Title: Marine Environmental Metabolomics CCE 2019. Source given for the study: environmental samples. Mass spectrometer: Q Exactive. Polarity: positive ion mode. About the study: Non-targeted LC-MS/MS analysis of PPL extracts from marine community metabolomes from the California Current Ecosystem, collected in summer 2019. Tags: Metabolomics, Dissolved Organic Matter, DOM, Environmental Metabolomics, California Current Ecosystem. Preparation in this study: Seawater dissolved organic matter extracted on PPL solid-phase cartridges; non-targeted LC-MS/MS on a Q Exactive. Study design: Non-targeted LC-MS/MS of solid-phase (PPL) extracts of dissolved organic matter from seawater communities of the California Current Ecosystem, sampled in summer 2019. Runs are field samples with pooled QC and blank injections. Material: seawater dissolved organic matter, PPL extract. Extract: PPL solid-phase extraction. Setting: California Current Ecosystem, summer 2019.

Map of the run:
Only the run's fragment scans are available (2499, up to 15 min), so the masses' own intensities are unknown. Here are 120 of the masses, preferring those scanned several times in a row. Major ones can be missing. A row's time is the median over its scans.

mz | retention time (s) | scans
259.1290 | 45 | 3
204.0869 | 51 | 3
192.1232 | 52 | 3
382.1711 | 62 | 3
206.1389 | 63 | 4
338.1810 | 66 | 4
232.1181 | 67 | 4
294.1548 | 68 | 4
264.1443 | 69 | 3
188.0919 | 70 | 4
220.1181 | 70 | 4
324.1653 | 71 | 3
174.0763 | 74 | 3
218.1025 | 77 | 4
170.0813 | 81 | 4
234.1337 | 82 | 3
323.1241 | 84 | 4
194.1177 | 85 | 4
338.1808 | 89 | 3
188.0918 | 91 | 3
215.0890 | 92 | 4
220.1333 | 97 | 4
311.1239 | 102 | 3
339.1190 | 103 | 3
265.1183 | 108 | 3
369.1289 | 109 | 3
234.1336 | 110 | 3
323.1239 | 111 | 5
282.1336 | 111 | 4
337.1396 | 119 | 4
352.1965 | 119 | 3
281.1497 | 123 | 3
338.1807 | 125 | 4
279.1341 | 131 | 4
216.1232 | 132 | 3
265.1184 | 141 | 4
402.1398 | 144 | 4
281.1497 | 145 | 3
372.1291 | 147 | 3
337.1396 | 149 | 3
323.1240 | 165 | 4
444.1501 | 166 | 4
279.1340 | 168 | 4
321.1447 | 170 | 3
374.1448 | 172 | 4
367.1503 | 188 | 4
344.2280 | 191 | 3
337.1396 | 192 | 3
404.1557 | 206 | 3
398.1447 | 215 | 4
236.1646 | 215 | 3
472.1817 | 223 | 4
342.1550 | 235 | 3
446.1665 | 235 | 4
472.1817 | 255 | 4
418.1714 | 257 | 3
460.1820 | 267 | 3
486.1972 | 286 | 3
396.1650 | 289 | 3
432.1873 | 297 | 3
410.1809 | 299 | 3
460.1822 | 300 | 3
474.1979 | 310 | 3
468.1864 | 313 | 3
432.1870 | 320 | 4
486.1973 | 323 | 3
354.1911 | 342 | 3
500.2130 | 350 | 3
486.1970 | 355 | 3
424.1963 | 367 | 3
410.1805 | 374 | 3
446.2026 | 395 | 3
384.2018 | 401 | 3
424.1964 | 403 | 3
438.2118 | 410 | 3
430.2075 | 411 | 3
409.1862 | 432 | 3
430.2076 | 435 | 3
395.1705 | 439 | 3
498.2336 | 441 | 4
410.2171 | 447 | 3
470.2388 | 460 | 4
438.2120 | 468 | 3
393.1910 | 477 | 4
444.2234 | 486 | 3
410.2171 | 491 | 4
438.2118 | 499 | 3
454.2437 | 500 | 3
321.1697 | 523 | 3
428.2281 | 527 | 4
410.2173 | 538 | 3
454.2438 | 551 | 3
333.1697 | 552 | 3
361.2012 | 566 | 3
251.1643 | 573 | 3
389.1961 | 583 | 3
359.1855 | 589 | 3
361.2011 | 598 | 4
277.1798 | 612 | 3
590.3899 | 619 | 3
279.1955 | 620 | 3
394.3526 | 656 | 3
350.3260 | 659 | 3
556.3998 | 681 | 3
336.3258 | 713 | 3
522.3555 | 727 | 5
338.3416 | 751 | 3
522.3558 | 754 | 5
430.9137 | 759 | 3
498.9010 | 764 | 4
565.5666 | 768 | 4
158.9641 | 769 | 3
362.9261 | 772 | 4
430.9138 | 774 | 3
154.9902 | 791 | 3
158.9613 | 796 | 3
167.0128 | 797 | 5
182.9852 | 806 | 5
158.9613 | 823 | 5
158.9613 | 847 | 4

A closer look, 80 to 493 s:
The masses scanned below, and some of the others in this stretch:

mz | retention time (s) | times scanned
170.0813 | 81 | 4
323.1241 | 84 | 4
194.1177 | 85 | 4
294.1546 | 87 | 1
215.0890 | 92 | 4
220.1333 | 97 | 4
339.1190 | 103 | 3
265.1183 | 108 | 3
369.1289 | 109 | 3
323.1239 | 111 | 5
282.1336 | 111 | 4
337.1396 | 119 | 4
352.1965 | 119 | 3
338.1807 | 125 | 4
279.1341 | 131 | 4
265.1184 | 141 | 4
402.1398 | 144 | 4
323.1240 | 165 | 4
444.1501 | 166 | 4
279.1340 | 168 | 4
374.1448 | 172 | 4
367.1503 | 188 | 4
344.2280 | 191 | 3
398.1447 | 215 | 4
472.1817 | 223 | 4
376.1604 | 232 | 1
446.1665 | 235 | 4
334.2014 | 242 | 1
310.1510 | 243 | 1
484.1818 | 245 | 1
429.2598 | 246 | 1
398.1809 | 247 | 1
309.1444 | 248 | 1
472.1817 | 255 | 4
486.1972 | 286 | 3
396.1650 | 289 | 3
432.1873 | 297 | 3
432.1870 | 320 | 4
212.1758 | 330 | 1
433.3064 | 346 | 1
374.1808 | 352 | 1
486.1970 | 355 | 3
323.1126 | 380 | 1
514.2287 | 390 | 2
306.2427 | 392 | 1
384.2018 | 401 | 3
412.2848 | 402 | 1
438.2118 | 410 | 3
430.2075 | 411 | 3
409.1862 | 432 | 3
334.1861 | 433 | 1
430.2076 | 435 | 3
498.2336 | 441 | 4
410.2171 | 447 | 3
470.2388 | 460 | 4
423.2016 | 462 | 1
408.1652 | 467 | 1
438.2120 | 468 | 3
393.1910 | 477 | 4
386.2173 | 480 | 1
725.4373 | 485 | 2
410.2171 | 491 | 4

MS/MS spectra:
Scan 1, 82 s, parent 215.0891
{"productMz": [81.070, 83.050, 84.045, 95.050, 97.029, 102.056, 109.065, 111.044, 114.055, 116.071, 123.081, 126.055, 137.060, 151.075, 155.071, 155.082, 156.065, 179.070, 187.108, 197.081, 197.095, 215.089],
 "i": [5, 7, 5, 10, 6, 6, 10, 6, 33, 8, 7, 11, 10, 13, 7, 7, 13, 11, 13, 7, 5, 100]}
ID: Ion formula probably C8H16NaO5+. This scan alone may not settle the call.

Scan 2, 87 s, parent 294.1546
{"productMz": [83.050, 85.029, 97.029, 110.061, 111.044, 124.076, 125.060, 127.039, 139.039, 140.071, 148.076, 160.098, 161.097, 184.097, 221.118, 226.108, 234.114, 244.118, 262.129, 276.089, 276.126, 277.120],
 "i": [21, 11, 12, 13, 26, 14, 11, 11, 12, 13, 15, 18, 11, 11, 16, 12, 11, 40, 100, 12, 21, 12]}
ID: Ion C12H24NO7+, likely [M+H]+ of C12H23NO7; structure open. Confidence 0.89.
Assigned peaks: 83.050 = C5H7O+; 85.029 = C4H5O2+; 97.029 = C5H5O2+; 110.061 = C6H8NO+; 111.044 = C6H7O2+; 124.076 = C7H10NO+; 125.060 = C7H9O2+; 127.039 = C6H7O3+; 139.039 = C7H7O3+; 140.071 = C7H10NO2+; 148.076 = C9H10NO+; 160.098 = C7H14NO3+; 161.097 = C11H13O+; 184.097 = C9H14NO3+; 226.108 = C11H16NO4+; 244.118 = C11H18NO5+; 262.129 = C11H20NO6+ (loss of CH4O)

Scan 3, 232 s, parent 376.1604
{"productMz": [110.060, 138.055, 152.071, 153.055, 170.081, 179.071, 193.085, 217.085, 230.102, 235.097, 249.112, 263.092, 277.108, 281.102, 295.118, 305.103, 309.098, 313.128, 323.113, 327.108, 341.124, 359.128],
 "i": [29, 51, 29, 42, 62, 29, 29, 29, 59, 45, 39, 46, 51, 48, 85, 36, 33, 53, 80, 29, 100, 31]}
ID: The ion is C16H26NO9+. Confidence 1.00.
Assigned peaks: 152.071 = C8H10NO2+; 153.055 = C8H9O3+; 170.081 = C8H12NO3+; 179.071 = C10H11O3+; 235.097 = C13H15O4+; 249.112 = C14H17O4+; 263.092 = C14H15O5+; 277.108 = C15H17O5+; 281.102 = C14H17O6+; 295.118 = C15H19O6+; 305.103 = C16H17O6+; 309.098 = C15H17O7+; 323.113 = C16H19O7+ (loss of 2 H2O + NH3); 327.108 = C15H19O8+; 341.124 = C16H21O8+ (loss of H2O + NH3)

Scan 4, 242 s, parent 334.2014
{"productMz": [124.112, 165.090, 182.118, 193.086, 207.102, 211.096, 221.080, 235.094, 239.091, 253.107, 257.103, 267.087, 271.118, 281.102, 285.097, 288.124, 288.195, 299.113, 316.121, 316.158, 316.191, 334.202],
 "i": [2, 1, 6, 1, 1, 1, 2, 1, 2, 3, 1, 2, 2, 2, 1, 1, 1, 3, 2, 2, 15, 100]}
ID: Ion C19H28NO4+, likely [M+H]+ of C19H27NO4; structure open. Confidence 0.79.
Assigned peaks: 124.112 = C8H14N+; 182.118 = C10H16NO2+; 193.086 = C11H13O3+; 207.102 = C12H15O3+; 316.191 = C19H26NO3+ (loss of H2O); 334.202 = precursor

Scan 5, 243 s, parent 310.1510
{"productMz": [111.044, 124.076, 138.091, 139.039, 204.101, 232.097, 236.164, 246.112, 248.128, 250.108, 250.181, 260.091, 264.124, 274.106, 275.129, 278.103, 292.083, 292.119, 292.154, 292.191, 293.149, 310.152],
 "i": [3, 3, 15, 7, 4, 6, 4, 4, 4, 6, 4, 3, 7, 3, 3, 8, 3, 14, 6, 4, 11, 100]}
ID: Probably not a sample metabolite as such: calcium adduct ion, CaC15H28NOS+. Confidence 0.50.

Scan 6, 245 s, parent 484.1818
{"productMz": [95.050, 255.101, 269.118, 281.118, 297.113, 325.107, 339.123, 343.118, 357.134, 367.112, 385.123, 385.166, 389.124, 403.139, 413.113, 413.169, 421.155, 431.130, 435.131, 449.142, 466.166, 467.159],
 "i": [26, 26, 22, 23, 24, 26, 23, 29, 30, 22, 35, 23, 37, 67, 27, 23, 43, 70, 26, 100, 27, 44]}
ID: The ion is C22H30NO11+. Confidence 0.91.
Assigned peaks: 95.050 = C6H7O+; 269.118 = C17H17O3+; 325.107 = C19H17O5+; 339.123 = C20H19O5+; 343.118 = C19H19O6+; 357.134 = C20H21O6+; 367.112 = C13H21NO11+•; 389.124 = C20H21O8+; 403.139 = C21H23O8+; 413.169 = C19H27NO9+•; 435.131 = C21H23O10+

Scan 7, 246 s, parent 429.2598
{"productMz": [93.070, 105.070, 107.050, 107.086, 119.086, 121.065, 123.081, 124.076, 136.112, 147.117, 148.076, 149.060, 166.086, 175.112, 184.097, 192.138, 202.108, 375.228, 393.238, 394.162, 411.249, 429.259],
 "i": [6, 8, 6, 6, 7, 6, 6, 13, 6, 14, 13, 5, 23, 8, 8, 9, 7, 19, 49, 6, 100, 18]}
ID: Ion C21H37N2O7+, likely [M+H]+ of C21H36N2O7; structure open. Confidence 0.97.
Assigned peaks: 93.070 = C7H9+; 105.070 = C8H9+; 107.050 = C7H7O+; 107.086 = C8H11+; 119.086 = C9H11+; 121.065 = C8H9O+; 123.081 = C8H11O+; 124.076 = C7H10NO+; 136.112 = C9H14N+; 147.117 = C11H15+; 148.076 = C9H10NO+; 149.060 = C9H9O2+; 166.086 = C9H12NO2+; 175.112 = C12H15O+; 184.097 = C9H14NO3+; 192.138 = C12H18NO+; 202.108 = C9H16NO4+; 375.228 = C21H31N2O4+ (loss of 3 H2O); 393.238 = C21H33N2O5+ (loss of 2 H2O); 411.249 = C21H35N2O6+ (loss of H2O); 429.259 = precursor

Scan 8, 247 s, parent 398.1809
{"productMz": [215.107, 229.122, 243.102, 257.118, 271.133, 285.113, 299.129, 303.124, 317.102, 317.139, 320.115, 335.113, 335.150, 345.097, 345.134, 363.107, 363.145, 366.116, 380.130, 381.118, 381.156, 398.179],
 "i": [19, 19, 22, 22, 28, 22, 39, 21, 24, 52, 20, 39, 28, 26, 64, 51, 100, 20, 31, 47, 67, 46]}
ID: The ion is C19H28NO8+. Confidence 1.00.
Assigned peaks: 215.107 = C14H15O2+; 257.118 = C16H17O3+; 271.133 = C17H19O3+; 285.113 = C17H17O4+; 299.129 = C18H19O4+; 303.124 = C17H19O5+; 317.102 = C17H17O6+; 317.139 = C18H21O5+; 320.115 = C16H18NO6+; 335.113 = C17H19O7+; 335.150 = C18H23O6+ (loss of CH5NO2); 345.134 = C19H21O6+ (loss of 2 H2O + NH3); 363.145 = C19H23O7+ (loss of H2O + NH3); 381.156 = C19H25O8+ (loss of NH3); 398.179 = precursor

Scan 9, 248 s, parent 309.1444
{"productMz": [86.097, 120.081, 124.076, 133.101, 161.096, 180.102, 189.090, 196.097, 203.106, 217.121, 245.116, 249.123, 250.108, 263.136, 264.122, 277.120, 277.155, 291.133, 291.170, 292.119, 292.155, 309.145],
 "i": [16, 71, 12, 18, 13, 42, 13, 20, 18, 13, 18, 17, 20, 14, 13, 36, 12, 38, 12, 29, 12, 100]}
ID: Ion C15H21N2O5+, likely [M+H]+ of C15H20N2O5; structure open. Confidence 0.97. Class: Carboxylic acids and derivatives.
Chance of each structure for C15H20N2O5 [M+H]+: COC(=O)C(Cc1ccccc1)NC(=O)CCC(N)C(=O)O (in silico) (0.16); something else (0.84)
Assigned peaks: 86.097 = C5H12N+; 120.081 = C8H10N+; 124.076 = C7H10NO+; 133.101 = C10H13+; 161.096 = C11H13O+; 180.102 = C10H14NO2+; 196.097 = C10H14NO3+; 203.106 = C13H15O2+; 249.123 = C13H17N2O3+ (loss of C2H4O2); 250.108 = C13H16NO4+ (loss of C2H5NO); 277.120 = C14H17N2O4+ (loss of CH4O); 292.119 = C15H18NO5+ (loss of NH3); 309.145 = precursor

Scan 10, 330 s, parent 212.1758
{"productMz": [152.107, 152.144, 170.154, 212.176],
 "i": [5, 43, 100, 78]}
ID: Ion C11H22N3O+, likely [M+H]+ of C11H21N3O; structure open. Confidence 0.82.
Assigned peaks: 152.107 = C9H14NO+ (loss of C2H8N2); 152.144 = C10H18N+ (loss of CH4N2O); 170.154 = C10H20NO+ (loss of CH2N2); 212.176 = precursor

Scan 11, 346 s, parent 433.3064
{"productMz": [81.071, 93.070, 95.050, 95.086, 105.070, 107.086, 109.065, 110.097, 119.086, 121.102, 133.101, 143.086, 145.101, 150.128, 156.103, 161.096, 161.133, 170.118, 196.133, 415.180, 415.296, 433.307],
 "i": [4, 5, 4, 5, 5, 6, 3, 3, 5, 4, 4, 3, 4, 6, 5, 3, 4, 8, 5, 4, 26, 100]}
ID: The ion is C25H41N2O4+. Confidence 0.99.
Assigned peaks: 81.071 = C6H9+; 93.070 = C7H9+; 95.050 = C6H7O+; 95.086 = C7H11+; 105.070 = C8H9+; 107.086 = C8H11+; 109.065 = C7H9O+; 110.097 = C7H12N+; 119.086 = C9H11+; 121.102 = C9H13+; 133.101 = C10H13+; 143.086 = C11H11+; 145.101 = C11H13+; 150.128 = C10H16N+; 156.103 = C8H14NO2+; 161.096 = C11H13O+; 161.133 = C12H17+; 170.118 = C9H16NO2+; 196.133 = C11H18NO2+; 415.296 = C25H39N2O3+ (loss of H2O); 433.307 = precursor

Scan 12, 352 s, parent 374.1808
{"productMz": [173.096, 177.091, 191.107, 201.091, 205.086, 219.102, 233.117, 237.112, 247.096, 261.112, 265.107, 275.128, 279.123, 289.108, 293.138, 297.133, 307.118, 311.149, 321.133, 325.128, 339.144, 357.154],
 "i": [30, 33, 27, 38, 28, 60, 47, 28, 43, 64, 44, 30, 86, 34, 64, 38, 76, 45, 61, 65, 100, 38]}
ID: Ion C17H28NO8+, likely [M+NH4]+ of C17H24O8; structure open. Confidence 0.96.
Assigned peaks: 173.096 = C12H13O+; 177.091 = C11H13O2+; 191.107 = C12H15O2+; 201.091 = C13H13O2+; 205.086 = C12H13O3+; 233.117 = C14H17O3+; 237.112 = C13H17O4+; 247.096 = C14H15O4+; 261.112 = C15H17O4+; 265.107 = C14H17O5+; 275.128 = C16H19O4+; 279.123 = C15H19O5+; 289.108 = C16H17O5+; 293.138 = C16H21O5+; 297.133 = C15H21O6+ (loss of C2H7NO2); 307.118 = C16H19O6+; 311.149 = C16H23O6+ (loss of CH5NO2); 321.133 = C17H21O6+ (loss of 2 H2O + NH3); 325.128 = C16H21O7+; 339.144 = C17H23O7+ (loss of H2O + NH3); 357.154 = C17H25O8+ (loss of NH3)

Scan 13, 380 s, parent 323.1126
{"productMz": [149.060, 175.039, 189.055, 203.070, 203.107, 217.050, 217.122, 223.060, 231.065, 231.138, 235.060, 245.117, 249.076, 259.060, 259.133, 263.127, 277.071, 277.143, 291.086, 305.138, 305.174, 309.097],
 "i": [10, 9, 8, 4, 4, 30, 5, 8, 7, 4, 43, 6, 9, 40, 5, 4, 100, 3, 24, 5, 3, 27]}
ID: The ion is C16H19O7+. Confidence 1.00.
Assigned peaks: 149.060 = C9H9O2+; 175.039 = C10H7O3+; 189.055 = C11H9O3+; 203.070 = C12H11O3+; 217.050 = C12H9O4+; 223.060 = C11H11O5+; 231.065 = C13H11O4+ (loss of C3H8O3); 235.060 = C12H11O5+ (loss of C4H8O2); 249.076 = C13H13O5+ (loss of C3H6O2); 259.060 = C14H11O5+; 277.071 = C14H13O6+ (loss of C2H6O); 291.086 = C15H15O6+ (loss of CH4O); 309.097 = C15H17O7+ (loss of CH2)

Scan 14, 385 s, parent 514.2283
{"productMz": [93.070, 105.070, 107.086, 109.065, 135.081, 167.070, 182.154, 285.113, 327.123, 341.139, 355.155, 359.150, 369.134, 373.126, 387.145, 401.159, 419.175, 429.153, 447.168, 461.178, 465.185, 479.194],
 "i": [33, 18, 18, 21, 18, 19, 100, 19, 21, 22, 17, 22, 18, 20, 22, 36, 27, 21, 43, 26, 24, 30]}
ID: The ion is C24H36NO11+. Confidence 0.93.
Assigned peaks: 93.070 = C7H9+; 105.070 = C8H9+; 107.086 = C8H11+; 109.065 = C7H9O+; 135.081 = C9H11O+; 167.070 = C9H11O3+; 182.154 = C11H20NO+; 355.155 = C21H23O5+; 369.134 = C21H21O6+; 387.145 = C21H23O7+; 401.159 = C22H25O7+

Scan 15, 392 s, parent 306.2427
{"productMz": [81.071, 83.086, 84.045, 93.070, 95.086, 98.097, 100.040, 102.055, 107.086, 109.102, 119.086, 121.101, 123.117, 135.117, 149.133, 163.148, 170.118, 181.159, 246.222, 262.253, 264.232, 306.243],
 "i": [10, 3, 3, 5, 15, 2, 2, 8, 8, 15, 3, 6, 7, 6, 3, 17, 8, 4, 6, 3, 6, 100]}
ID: The ion is C19H32NO2+. Confidence 0.99.
Assigned peaks: 81.071 = C6H9+; 83.086 = C6H11+; 84.045 = C4H6NO+; 93.070 = C7H9+; 95.086 = C7H11+; 98.097 = C6H12N+; 100.040 = C4H6NO2+; 102.055 = C4H8NO2+; 107.086 = C8H11+; 109.102 = C8H13+; 119.086 = C9H11+; 121.101 = C9H13+; 123.117 = C9H15+; 135.117 = C10H15+; 149.133 = C11H17+; 163.148 = C12H19+; 170.118 = C9H16NO2+; 181.159 = C12H21O+; 246.222 = C17H28N+ (loss of C2H4O2); 262.253 = C18H32N+ (loss of CO2); 264.232 = C17H30NO+ (loss of C2H2O); 306.243 = precursor

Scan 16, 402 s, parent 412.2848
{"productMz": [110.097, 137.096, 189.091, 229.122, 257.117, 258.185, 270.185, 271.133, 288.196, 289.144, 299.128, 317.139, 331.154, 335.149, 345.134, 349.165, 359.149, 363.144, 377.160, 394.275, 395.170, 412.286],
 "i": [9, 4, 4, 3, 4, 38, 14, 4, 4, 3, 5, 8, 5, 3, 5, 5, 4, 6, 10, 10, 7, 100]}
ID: The ion is C26H38NO3+. Confidence 0.97.
Assigned peaks: 110.097 = C7H12N+; 137.096 = C9H13O+; 189.091 = C12H13O2+; 229.122 = C15H17O2+; 257.117 = C16H17O3+; 258.185 = C17H24NO+; 270.185 = C18H24NO+; 271.133 = C17H19O3+; 288.196 = C18H26NO2+; 394.275 = C26H36NO2+ (loss of H2O); 412.286 = precursor

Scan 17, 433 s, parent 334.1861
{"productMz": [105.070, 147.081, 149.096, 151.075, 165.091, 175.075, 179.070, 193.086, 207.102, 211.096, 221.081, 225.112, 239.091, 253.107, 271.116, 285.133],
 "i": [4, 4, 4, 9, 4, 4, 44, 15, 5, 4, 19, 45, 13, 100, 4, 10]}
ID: Ion C15H28NO7+, likely [M+NH4]+ of C15H24O7; structure open. Confidence 0.97.
Assigned peaks: 105.070 = C8H9+; 149.096 = C10H13O+; 151.075 = C9H11O2+; 165.091 = C10H13O2+; 179.070 = C10H11O3+; 207.102 = C12H15O3+; 221.081 = C12H13O4+; 225.112 = C12H17O4+; 239.091 = C12H15O5+; 253.107 = C13H17O5+; 285.133 = C14H21O6+

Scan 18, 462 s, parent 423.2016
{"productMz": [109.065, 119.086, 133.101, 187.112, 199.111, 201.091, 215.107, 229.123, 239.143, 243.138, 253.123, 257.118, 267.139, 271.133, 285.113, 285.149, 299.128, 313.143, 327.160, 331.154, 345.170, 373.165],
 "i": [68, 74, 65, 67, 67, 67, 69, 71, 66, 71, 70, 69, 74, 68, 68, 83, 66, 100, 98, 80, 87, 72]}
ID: Ion C22H31O8+, likely [M+H]+ of C22H30O8; structure open. Confidence 0.91.
Assigned peaks: 109.065 = C7H9O+; 119.086 = C9H11+; 133.101 = C10H13+; 187.112 = C13H15O+; 201.091 = C13H13O2+; 215.107 = C14H15O2+; 229.123 = C15H17O2+; 239.143 = C17H19O+; 243.138 = C16H19O2+; 257.118 = C16H17O3+; 271.133 = C17H19O3+; 285.149 = C18H21O3+; 313.143 = C19H21O4+; 327.160 = C20H23O4+; 331.154 = C19H23O5+ (loss of C3H8O3); 345.170 = C20H25O5+ (loss of C2H6O3); 373.165 = C21H25O6+

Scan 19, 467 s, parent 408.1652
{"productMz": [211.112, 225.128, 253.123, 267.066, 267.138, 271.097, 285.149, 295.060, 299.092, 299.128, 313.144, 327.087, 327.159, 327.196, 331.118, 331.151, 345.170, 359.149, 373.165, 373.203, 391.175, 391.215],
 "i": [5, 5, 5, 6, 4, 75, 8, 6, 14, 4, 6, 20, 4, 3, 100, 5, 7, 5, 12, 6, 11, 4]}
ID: Ion C20H26NO8+, likely [M+NH4]+ of C20H22O8; structure open. Confidence 0.94.
Assigned peaks: 211.112 = C15H15O+; 225.128 = C16H17O+; 253.123 = C17H17O2+; 271.097 = C16H15O4+; 285.149 = C18H21O3+; 295.060 = C17H11O5+; 299.092 = C17H15O5+; 313.144 = C19H21O4+ (loss of CH5NO4); 327.087 = C18H15O6+; 331.118 = C18H19O6+ (loss of C2H7NO2)

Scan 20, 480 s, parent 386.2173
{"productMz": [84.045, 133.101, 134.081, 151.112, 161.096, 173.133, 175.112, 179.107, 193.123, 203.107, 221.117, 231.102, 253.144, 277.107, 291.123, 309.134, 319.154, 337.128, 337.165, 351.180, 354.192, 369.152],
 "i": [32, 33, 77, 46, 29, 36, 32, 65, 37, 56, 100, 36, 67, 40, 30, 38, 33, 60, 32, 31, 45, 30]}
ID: Ion formula probably C19H32NO7+. Confidence 0.83.
Assigned peaks: 84.045 = C4H6NO+; 133.101 = C10H13+; 134.081 = C5H12NO3+; 151.112 = C10H15O+; 161.096 = C11H13O+; 173.133 = C13H17+; 175.112 = C12H15O+; 179.107 = C11H15O2+; 193.123 = C12H17O2+; 203.107 = C13H15O2+; 221.117 = C13H17O3+; 253.144 = C14H21O4+; 291.123 = C16H19O5+; 309.134 = C16H21O6+; 319.154 = C18H23O5+; 337.165 = C18H25O6+; 351.180 = C19H27O6+ (loss of H2O + NH3); 354.192 = C18H28NO6+ (loss of CH4O)

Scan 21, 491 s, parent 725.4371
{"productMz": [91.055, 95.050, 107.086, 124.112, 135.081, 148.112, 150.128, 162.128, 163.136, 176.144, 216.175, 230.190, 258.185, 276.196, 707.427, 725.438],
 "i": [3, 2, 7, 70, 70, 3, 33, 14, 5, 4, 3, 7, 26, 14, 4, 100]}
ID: Formula candidates: C41H61N2O9+, score 0.56. If right, neutral C41H60N2O9, [M+H]+. Under C41H61N2O9+: fragment formulas: 707.427 C41H59N2O8+, 276.196 C17H26NO2+, 258.185 C17H24NO+, 230.190 C16H24N+, 216.175 C15H22N+, 176.144 C12H18N+, 162.128 C11H16N+, 150.128 C10H16N+, 148.112 C10H14N+, 135.081 C9H11O+, 124.112 C8H14N+, 107.086 C8H11+, 91.055 C7H7+.

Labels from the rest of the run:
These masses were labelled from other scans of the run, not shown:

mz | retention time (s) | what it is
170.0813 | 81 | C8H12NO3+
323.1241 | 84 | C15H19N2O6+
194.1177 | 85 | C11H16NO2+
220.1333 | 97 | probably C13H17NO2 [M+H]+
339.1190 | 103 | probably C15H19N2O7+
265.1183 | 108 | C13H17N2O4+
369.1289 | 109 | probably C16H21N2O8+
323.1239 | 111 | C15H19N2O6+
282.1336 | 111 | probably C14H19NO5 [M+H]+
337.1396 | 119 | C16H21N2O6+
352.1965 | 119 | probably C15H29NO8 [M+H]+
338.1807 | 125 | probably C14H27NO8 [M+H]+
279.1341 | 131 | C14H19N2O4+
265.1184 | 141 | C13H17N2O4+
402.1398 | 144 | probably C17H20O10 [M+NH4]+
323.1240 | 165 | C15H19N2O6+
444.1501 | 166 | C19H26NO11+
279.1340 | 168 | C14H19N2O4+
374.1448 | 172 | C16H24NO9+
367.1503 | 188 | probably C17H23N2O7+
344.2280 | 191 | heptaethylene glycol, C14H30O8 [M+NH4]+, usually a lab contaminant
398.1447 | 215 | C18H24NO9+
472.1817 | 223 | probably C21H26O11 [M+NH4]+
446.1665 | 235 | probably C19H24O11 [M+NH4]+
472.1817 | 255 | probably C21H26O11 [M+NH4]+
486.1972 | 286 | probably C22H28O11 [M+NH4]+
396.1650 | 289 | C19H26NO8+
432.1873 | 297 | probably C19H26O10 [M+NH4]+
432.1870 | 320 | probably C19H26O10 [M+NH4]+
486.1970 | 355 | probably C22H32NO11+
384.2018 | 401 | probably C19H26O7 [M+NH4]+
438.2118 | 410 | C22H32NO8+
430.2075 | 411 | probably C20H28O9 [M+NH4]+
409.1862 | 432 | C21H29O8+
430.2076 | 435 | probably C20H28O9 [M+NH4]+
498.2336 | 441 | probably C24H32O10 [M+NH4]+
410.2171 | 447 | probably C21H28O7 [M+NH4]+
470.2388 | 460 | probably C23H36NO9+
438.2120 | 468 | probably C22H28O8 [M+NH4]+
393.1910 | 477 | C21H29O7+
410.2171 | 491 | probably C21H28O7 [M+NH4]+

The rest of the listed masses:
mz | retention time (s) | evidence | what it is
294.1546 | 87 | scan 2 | probably C12H23NO7 [M+H]+
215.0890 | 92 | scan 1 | tentatively C8H16NaO5+
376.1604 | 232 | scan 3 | C16H26NO9+
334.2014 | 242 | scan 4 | probably C19H27NO4 [M+H]+
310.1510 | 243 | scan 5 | probably a calcium adduct ion
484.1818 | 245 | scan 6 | C22H30NO11+
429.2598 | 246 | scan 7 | probably C21H36N2O7 [M+H]+
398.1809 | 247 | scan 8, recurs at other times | C19H28NO8+ (perhaps background, or a peak's tail)
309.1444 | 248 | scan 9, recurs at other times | probably C15H20N2O5 [M+H]+ (perhaps background, or a peak's tail)
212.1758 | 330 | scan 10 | probably C11H21N3O [M+H]+
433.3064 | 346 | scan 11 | C25H41N2O4+
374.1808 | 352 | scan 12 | probably C17H24O8 [M+NH4]+
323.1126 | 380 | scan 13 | C16H19O7+
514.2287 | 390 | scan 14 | C24H36NO11+
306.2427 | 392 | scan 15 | C19H32NO2+
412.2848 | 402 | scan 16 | C26H38NO3+
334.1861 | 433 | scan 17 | probably C15H24O7 [M+NH4]+
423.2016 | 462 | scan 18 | probably C22H30O8 [M+H]+
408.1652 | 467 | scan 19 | probably C20H22O8 [M+NH4]+
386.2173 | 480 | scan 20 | tentatively C19H32NO7+
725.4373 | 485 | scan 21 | unassigned